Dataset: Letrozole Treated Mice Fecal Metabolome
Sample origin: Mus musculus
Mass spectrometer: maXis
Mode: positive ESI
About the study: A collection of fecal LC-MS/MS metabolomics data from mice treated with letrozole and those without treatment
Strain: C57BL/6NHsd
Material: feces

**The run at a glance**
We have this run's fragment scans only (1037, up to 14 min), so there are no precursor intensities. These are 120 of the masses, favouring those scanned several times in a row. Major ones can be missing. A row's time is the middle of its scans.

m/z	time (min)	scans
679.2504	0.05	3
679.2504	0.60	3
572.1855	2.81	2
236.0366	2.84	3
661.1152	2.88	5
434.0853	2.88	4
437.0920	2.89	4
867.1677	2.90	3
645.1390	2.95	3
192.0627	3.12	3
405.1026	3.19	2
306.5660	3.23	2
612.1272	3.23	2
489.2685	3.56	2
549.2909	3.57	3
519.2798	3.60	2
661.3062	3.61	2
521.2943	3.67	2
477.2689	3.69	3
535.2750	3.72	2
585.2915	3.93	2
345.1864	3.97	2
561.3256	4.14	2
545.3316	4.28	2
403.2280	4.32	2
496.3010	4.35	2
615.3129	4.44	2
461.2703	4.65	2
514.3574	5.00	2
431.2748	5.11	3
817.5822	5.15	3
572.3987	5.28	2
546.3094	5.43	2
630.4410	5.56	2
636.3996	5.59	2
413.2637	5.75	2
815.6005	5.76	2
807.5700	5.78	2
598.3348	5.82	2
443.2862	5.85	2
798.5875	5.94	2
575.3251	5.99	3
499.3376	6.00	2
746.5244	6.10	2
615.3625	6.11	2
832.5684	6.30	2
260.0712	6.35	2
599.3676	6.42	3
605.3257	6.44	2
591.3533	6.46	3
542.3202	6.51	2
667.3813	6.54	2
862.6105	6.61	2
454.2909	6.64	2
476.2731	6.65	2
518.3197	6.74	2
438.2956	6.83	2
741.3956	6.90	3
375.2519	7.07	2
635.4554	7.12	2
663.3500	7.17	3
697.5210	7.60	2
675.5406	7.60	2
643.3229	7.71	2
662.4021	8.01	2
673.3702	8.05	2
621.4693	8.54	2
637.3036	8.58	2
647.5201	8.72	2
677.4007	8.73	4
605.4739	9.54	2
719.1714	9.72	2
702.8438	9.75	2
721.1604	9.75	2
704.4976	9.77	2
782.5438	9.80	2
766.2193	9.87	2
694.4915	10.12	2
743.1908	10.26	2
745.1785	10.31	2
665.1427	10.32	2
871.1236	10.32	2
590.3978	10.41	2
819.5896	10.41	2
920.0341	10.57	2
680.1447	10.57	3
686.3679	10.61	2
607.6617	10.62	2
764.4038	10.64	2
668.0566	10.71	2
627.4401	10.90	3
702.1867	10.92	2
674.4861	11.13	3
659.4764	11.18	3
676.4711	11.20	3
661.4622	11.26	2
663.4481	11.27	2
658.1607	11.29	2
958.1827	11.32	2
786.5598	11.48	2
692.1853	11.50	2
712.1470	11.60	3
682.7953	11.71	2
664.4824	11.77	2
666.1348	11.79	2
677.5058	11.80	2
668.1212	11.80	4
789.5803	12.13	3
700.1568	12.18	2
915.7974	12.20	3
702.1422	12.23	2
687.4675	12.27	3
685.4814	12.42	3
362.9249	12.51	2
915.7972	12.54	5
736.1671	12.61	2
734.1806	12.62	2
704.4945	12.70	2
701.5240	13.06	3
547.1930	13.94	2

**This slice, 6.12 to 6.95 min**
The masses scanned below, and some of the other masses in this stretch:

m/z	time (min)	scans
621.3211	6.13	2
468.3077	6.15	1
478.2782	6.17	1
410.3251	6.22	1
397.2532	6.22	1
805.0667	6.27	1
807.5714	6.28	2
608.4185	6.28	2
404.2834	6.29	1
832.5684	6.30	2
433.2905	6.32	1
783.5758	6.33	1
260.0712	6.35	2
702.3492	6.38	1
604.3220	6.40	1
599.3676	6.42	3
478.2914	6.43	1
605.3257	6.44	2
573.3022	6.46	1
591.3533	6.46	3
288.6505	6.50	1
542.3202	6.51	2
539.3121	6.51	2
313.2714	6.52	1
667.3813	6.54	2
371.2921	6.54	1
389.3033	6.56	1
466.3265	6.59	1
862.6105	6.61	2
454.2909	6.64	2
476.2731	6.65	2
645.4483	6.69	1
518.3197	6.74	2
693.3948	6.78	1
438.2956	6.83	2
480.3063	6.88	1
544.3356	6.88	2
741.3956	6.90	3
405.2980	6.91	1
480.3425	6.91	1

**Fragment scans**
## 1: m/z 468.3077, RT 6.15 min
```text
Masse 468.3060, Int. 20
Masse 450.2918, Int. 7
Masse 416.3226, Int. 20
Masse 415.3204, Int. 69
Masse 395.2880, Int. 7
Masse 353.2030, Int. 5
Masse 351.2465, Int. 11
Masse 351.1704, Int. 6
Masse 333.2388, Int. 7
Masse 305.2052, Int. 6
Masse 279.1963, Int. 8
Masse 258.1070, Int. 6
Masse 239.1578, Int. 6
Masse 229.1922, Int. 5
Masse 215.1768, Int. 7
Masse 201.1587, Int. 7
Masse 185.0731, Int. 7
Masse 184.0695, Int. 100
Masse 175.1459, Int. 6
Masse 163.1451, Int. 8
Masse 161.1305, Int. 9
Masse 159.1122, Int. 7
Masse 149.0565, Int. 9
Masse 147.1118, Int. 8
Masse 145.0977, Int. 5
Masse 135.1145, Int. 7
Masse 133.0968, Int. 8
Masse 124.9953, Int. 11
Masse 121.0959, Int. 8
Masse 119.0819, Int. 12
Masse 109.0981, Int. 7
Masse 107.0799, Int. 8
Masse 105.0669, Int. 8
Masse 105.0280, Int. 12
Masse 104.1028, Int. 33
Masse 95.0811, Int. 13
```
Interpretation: Tentative composition C22H47NO7P+. The call may need more than this one scan.

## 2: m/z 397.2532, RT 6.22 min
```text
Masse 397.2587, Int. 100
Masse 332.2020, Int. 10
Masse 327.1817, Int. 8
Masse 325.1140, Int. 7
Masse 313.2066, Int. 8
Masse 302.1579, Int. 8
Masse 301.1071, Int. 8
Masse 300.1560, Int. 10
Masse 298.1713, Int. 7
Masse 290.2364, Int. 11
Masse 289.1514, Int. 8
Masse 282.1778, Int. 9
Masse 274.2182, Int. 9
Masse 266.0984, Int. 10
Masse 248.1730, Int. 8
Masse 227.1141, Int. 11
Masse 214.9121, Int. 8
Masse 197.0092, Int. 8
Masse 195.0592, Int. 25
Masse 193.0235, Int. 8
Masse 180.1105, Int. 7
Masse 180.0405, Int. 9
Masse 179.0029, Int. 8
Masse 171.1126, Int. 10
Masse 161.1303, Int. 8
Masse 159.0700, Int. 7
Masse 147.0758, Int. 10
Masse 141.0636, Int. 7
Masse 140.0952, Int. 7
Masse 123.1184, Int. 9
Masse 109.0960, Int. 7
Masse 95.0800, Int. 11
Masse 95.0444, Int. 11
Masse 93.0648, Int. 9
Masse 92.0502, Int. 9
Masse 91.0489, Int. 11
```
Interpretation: By mass alone: 161.1303 C12H17+, 141.0636 C6H9N2O2+. Formula: undetermined. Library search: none.

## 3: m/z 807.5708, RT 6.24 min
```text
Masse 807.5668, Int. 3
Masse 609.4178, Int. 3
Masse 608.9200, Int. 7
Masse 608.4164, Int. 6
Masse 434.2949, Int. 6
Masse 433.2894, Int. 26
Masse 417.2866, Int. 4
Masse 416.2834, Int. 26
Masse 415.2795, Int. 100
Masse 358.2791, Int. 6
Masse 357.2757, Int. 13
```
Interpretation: Composition C48H80NaO8+; not identified further. Class: Steroids and steroid derivatives.
Peak assignments: 357.2757: C24H37O2+; 807.5668: C48H80NaO8+ (precursor)

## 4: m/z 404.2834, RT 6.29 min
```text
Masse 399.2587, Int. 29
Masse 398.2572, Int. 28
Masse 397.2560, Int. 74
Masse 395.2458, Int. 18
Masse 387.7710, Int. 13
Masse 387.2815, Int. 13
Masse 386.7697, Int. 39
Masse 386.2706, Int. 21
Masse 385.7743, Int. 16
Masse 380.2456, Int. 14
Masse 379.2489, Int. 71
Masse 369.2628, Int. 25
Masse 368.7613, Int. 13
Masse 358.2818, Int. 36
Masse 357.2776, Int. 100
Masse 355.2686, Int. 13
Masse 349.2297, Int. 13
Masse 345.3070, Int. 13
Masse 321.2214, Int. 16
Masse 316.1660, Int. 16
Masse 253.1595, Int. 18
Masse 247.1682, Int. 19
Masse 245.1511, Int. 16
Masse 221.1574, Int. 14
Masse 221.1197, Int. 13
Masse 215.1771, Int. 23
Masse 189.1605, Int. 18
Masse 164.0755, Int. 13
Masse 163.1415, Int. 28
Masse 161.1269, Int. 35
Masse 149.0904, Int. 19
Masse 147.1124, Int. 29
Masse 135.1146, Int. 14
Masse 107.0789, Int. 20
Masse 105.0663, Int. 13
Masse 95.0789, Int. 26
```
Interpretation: Mass differences fit H2O to 386.2706. By mass alone: 163.1415 C7H19N2O2+. Formula: undetermined. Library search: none.

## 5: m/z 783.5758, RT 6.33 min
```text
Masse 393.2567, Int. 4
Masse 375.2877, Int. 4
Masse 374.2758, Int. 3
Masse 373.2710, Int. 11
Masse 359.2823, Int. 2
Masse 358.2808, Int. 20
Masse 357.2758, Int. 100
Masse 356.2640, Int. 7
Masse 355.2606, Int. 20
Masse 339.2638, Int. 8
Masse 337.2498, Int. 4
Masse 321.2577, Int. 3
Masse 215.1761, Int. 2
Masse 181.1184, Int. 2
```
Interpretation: [M+H]+ of C48H78O8; a weak lead is CC(CCC(=O)O)C1CCC2C3C(O)CC4CC(OC(=O)CCC(C)C5CCC6C7C(O)CC8CC(O)CCC8(C)C7CC(O)C56C)CCC4(C)C3CCC12C or something close to it.
Peak assignments: 337.2498: C24H33O+; 339.2638: C24H35O+; 355.2606: C24H35O2+; 357.2758: C24H37O2+; 373.2710: C24H37O3+
Chance of each structure for C48H78O8 [M+H]+: CC(CCC(=O)O)C1CCC2C3C(O)CC4CC(OC(=O)CCC(C)C5CCC6C7C(O)CC8CC(O)CCC8(C)C7CC(O)C56C)CCC4(C)C3CCC12C (0.38); CC(CCC(=O)OC1CCC2(C)C(C1)CC(O)C1C2CC(O)C2(C)C(C(C)CCC(=O)O)CCC12)C1CCC2C3CCC4CC(O)CCC4(C)C3CC(O)C12C (0.10); CC(CCC(=O)OC1CCC2(C)C(C1)CC(O)C1C2CC(O)C2(C)C(C(C)CCC(=O)O)CCC12)C1CCC2C3C(O)CC4CC(O)CCC4(C)C3CCC12C (0.07); other (0.45)

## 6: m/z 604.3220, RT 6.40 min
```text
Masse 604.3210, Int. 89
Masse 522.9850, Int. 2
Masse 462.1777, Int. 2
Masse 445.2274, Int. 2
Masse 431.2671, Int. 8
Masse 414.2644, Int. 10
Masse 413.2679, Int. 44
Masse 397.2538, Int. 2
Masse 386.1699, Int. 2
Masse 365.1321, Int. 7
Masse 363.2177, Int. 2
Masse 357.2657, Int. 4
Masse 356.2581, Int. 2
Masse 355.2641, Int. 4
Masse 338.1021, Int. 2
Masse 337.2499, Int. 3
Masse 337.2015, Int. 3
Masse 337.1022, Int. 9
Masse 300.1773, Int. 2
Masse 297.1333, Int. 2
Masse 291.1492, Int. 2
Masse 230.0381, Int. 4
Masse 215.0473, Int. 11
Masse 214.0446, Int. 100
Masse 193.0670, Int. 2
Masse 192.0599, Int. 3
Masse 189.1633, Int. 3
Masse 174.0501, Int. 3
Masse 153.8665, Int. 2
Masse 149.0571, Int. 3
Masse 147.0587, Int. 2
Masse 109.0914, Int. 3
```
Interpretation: Tentative composition C34H47NNaO7+.
Peak assignments: 214.0446: C10H9NNaO3+; 604.3210: C34H47NNaO7+ (precursor)

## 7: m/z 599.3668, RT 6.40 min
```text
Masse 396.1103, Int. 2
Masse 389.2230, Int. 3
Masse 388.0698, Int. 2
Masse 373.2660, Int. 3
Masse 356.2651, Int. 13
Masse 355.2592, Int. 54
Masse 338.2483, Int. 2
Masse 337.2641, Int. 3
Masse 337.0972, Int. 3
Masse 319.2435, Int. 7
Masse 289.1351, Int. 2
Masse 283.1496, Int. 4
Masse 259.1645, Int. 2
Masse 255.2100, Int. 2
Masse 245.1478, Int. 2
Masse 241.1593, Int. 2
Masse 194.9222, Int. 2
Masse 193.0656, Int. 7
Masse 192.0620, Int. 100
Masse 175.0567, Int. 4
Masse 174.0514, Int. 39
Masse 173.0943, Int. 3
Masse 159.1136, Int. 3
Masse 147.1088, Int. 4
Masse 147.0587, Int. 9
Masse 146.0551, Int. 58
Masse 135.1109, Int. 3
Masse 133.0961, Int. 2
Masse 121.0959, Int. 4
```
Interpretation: Ion C34H51N2O7+, likely [M+NH4]+ of C34H47NO7; structure open. Class: Steroids and steroid derivatives.
Peak assignments: 121.0959: C4H13N2O2+; 283.1496: C15H23O5+; 319.2435: C17H35O5+; 355.2592: C24H35O2+
Chance of each structure for C34H47NO7 [M+NH4]+: CC(CCC(=O)O)C1CCC2C3C(O)CC4CC(OC(=O)CC5C(=O)Nc6ccccc65)CCC4(C)C3CC(O)C12C (in silico) (0.15); other (0.85)

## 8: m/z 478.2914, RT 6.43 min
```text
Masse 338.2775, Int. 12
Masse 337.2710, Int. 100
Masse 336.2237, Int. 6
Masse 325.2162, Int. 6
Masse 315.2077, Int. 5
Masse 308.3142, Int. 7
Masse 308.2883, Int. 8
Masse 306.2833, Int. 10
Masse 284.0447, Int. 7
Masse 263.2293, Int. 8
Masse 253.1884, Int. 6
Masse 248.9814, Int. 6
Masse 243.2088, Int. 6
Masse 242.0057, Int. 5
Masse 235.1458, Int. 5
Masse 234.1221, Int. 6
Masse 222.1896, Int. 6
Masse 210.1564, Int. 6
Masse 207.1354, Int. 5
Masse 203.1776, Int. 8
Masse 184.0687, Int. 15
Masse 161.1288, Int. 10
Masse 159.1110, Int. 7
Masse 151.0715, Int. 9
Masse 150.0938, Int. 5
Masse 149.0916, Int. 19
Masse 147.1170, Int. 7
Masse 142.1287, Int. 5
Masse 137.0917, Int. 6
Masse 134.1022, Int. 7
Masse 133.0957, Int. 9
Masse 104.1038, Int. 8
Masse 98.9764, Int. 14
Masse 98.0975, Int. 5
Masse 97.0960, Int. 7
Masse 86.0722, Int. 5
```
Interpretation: Composition C23H45NO7P+; not identified further. Class: Glycerophospholipids.
Peak assignments: 203.1776: C15H23+; 207.1354: C13H19O2+; 234.1221: C10H21NO3P+; 235.1458: C18H19+; 243.2088: C18H27+; 253.1884: C12H30O3P+; 336.2237: C16H35NO4P+; 337.2710: C21H37O3+; 338.2775: C17H41NO3P+

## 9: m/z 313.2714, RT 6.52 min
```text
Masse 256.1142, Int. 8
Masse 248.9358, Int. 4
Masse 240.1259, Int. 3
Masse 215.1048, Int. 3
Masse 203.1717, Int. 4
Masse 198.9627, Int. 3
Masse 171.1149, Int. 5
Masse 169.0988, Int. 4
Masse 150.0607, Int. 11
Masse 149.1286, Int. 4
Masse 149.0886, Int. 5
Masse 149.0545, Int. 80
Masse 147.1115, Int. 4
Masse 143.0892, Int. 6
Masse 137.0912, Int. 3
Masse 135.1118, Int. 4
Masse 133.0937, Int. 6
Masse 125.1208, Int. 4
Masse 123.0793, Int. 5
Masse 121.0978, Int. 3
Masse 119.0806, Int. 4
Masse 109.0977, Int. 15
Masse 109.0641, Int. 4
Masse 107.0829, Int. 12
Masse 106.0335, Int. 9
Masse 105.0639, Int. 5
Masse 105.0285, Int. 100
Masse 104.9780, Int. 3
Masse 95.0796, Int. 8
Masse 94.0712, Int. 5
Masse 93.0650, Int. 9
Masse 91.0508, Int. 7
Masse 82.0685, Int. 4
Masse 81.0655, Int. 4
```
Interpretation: Tentative composition C19H37O3+. Possibly formed in the source. Much of the strong signal is not assigned to this ion.

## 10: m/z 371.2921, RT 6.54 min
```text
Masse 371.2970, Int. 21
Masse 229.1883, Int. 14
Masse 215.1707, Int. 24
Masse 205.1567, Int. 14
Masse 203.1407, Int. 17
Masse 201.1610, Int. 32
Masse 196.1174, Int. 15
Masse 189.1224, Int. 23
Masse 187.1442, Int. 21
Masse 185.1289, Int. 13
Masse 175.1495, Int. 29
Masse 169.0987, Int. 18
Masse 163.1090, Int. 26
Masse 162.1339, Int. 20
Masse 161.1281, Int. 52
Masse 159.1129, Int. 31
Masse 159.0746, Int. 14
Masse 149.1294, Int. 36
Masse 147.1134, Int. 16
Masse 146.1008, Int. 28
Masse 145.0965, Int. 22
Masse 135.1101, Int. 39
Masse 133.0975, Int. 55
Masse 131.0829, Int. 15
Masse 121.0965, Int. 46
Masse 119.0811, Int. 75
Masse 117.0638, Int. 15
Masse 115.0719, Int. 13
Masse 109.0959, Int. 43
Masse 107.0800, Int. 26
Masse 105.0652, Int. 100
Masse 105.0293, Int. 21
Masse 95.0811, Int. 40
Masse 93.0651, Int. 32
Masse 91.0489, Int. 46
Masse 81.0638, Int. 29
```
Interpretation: Composition C25H39O2+; not identified further. Much of the strong signal is not assigned to this ion.

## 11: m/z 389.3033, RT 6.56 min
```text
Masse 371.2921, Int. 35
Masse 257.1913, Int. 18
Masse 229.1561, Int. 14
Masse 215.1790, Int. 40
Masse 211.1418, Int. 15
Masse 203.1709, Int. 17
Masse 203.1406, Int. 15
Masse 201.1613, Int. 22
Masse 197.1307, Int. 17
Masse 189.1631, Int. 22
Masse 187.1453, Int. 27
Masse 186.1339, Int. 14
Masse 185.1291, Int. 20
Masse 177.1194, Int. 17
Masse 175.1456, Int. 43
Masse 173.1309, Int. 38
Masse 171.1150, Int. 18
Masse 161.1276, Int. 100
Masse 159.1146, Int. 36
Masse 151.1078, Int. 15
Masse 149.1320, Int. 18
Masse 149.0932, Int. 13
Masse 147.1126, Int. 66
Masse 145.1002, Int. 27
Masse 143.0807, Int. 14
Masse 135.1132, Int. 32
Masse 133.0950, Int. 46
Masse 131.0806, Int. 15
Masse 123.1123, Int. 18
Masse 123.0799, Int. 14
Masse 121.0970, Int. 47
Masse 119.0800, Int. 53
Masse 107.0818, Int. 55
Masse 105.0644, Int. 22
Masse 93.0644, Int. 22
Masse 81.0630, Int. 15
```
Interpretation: Composition C25H41O3+; not identified further. Much of the strong signal is not assigned to this ion.

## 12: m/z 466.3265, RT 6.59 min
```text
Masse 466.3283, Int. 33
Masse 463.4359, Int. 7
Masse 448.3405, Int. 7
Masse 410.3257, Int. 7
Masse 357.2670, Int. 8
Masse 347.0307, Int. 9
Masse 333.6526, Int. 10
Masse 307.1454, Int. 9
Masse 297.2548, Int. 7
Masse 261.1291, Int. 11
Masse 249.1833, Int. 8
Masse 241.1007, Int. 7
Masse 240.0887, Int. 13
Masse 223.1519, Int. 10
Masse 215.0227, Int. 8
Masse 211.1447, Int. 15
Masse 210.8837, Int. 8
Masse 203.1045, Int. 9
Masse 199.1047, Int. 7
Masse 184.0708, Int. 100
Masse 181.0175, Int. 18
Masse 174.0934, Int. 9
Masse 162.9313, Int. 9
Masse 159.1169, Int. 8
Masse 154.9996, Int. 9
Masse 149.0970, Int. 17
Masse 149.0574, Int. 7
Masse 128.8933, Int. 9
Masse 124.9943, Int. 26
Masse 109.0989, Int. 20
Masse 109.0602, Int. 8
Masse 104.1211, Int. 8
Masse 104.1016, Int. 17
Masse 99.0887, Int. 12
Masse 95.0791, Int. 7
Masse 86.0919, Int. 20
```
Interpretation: Tentative composition C23H49NO6P+. Class: Glycerophospholipids.
Peak assignments: 109.0989: C8H13+; 149.0574: C9H9O2+; 184.0708: C5H15NO4P+; 203.1045: C13H15O2+; 240.0887: C12H17O3P+•; 249.1833: C16H25O2+; 297.2548: C22H33+; 466.3283: C23H49NO6P+ (precursor)

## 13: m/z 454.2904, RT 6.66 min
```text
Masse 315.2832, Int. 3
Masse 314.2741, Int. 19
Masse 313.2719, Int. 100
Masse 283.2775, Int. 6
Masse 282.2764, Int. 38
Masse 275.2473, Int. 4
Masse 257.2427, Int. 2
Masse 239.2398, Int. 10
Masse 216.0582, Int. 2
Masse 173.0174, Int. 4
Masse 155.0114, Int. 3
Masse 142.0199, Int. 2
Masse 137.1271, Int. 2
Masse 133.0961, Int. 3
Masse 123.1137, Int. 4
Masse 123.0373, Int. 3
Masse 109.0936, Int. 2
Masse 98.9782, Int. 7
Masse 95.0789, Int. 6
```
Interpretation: lysophosphatidylethanolamine; LPE 16:0; C21H44NO7P; [M+H]+.
Peak assignments: 282.2764: C18H36NO+; 313.2719: C19H37O3+

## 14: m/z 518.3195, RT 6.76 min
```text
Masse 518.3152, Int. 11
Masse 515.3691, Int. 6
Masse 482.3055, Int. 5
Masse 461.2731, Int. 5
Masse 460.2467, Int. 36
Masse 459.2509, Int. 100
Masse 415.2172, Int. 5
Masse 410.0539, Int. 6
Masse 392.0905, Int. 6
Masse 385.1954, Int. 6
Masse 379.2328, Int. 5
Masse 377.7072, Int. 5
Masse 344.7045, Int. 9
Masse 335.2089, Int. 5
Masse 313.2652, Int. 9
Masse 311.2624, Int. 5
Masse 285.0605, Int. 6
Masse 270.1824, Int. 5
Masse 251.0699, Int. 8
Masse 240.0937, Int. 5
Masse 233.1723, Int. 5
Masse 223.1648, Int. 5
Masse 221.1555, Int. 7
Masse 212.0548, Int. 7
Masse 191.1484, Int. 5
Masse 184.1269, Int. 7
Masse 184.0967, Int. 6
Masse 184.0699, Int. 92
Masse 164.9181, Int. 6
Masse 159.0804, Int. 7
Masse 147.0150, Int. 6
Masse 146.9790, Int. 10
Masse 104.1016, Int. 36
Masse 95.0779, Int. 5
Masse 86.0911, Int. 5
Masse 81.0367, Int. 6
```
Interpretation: Composition C24H50NNaO7P+; not identified further.

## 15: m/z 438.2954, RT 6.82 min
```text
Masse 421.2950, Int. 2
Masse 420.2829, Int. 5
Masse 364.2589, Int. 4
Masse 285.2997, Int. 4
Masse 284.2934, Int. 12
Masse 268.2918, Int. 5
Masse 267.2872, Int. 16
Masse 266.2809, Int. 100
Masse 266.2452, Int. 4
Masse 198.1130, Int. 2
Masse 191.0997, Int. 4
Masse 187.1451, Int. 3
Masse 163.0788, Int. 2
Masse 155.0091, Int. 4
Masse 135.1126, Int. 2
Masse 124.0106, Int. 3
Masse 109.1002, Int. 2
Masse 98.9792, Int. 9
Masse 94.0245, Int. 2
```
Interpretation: Tentative: LPE O-16:1 (C21H44NO6P, [M+H]+). Class: ether lysophosphatidylethanolamine.
Peak assignments: 109.1002: C8H13+; 155.0091: C3H8O5P+; 266.2809: C18H36N+; 284.2934: C18H38NO+; 364.2589: C18H39NO4P+

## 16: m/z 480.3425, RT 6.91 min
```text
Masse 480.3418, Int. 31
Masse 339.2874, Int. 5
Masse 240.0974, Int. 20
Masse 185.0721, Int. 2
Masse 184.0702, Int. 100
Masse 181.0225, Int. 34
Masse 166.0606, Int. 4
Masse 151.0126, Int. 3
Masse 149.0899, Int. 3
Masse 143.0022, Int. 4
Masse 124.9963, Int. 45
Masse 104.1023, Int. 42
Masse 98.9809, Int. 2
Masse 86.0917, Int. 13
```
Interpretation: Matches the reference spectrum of LPC O-16:1: C24H50NO6P, ion [M+H]+. Class: ether lysophosphatidylcholine.
Peak assignments: 166.0606: C5H13NO3P+; 184.0702: C5H15NO4P+; 240.0974: C8H19NO5P+; 339.2874: C21H39O3+; 480.3418: C24H51NO6P+ (precursor)

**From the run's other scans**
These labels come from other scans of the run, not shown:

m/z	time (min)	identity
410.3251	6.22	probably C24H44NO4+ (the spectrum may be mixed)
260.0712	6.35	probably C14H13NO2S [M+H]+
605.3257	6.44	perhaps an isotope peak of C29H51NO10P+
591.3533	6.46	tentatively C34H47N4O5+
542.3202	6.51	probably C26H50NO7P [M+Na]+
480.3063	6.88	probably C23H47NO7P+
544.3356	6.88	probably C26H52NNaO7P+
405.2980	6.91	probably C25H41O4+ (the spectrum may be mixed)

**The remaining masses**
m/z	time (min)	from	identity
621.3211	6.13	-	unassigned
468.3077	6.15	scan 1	tentatively C22H47NO7P+
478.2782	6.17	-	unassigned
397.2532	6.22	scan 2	unassigned
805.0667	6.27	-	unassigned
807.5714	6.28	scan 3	C48H80NaO8+
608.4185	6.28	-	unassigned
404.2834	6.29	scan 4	unassigned
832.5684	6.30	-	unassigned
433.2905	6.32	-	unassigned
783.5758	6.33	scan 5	tentatively CC(CCC(=O)O)C1CCC2C3C(O)CC4CC(OC(=O)CCC(C)C5CCC6C7C(O)CC8CC(O)CCC8(C)C7CC(O)C56C)CCC4(C)C3CCC12C or an isomer, C48H78O8 [M+H]+
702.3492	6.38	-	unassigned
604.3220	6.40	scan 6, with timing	probably [M+Na]+ of the molecule that gives 599.3676 (C34H47NO7)
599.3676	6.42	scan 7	probably C34H47NO7 [M+NH4]+
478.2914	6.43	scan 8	C23H45NO7P+
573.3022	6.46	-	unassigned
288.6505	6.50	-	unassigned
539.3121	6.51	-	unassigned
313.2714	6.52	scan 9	tentatively C19H37O3+ (the spectrum may be mixed)
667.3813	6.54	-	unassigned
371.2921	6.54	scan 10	probably C25H39O2+ (the spectrum may be mixed)
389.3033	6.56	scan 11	probably C25H41O3+ (the spectrum may be mixed)
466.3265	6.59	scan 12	tentatively C23H49NO6P+
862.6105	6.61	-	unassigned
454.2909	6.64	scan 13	LPE 16:0, C21H44NO7P [M+H]+
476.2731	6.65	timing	probably [M+Na]+ of the molecule that gives 454.2909 (LPE 16:0)
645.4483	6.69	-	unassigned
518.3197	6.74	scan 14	probably C24H50NNaO7P+
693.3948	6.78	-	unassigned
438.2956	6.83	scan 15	tentatively LPE O-16:1 or an isomer, C21H44NO6P [M+H]+
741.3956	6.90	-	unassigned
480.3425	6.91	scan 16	putatively LPC O-16:1, C24H50NO6P [M+H]+

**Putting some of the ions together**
- At 6.42 min, 2 masses probably come from one molecule, C34H47NO7: 599.3676 [M+NH4]+ and 604.3220 [M+Na]+.
- At 6.64 min, 2 masses probably come from one molecule, LPE 16:0 (C21H44NO7P): 454.2909 [M+H]+ and 476.2731 [M+Na]+.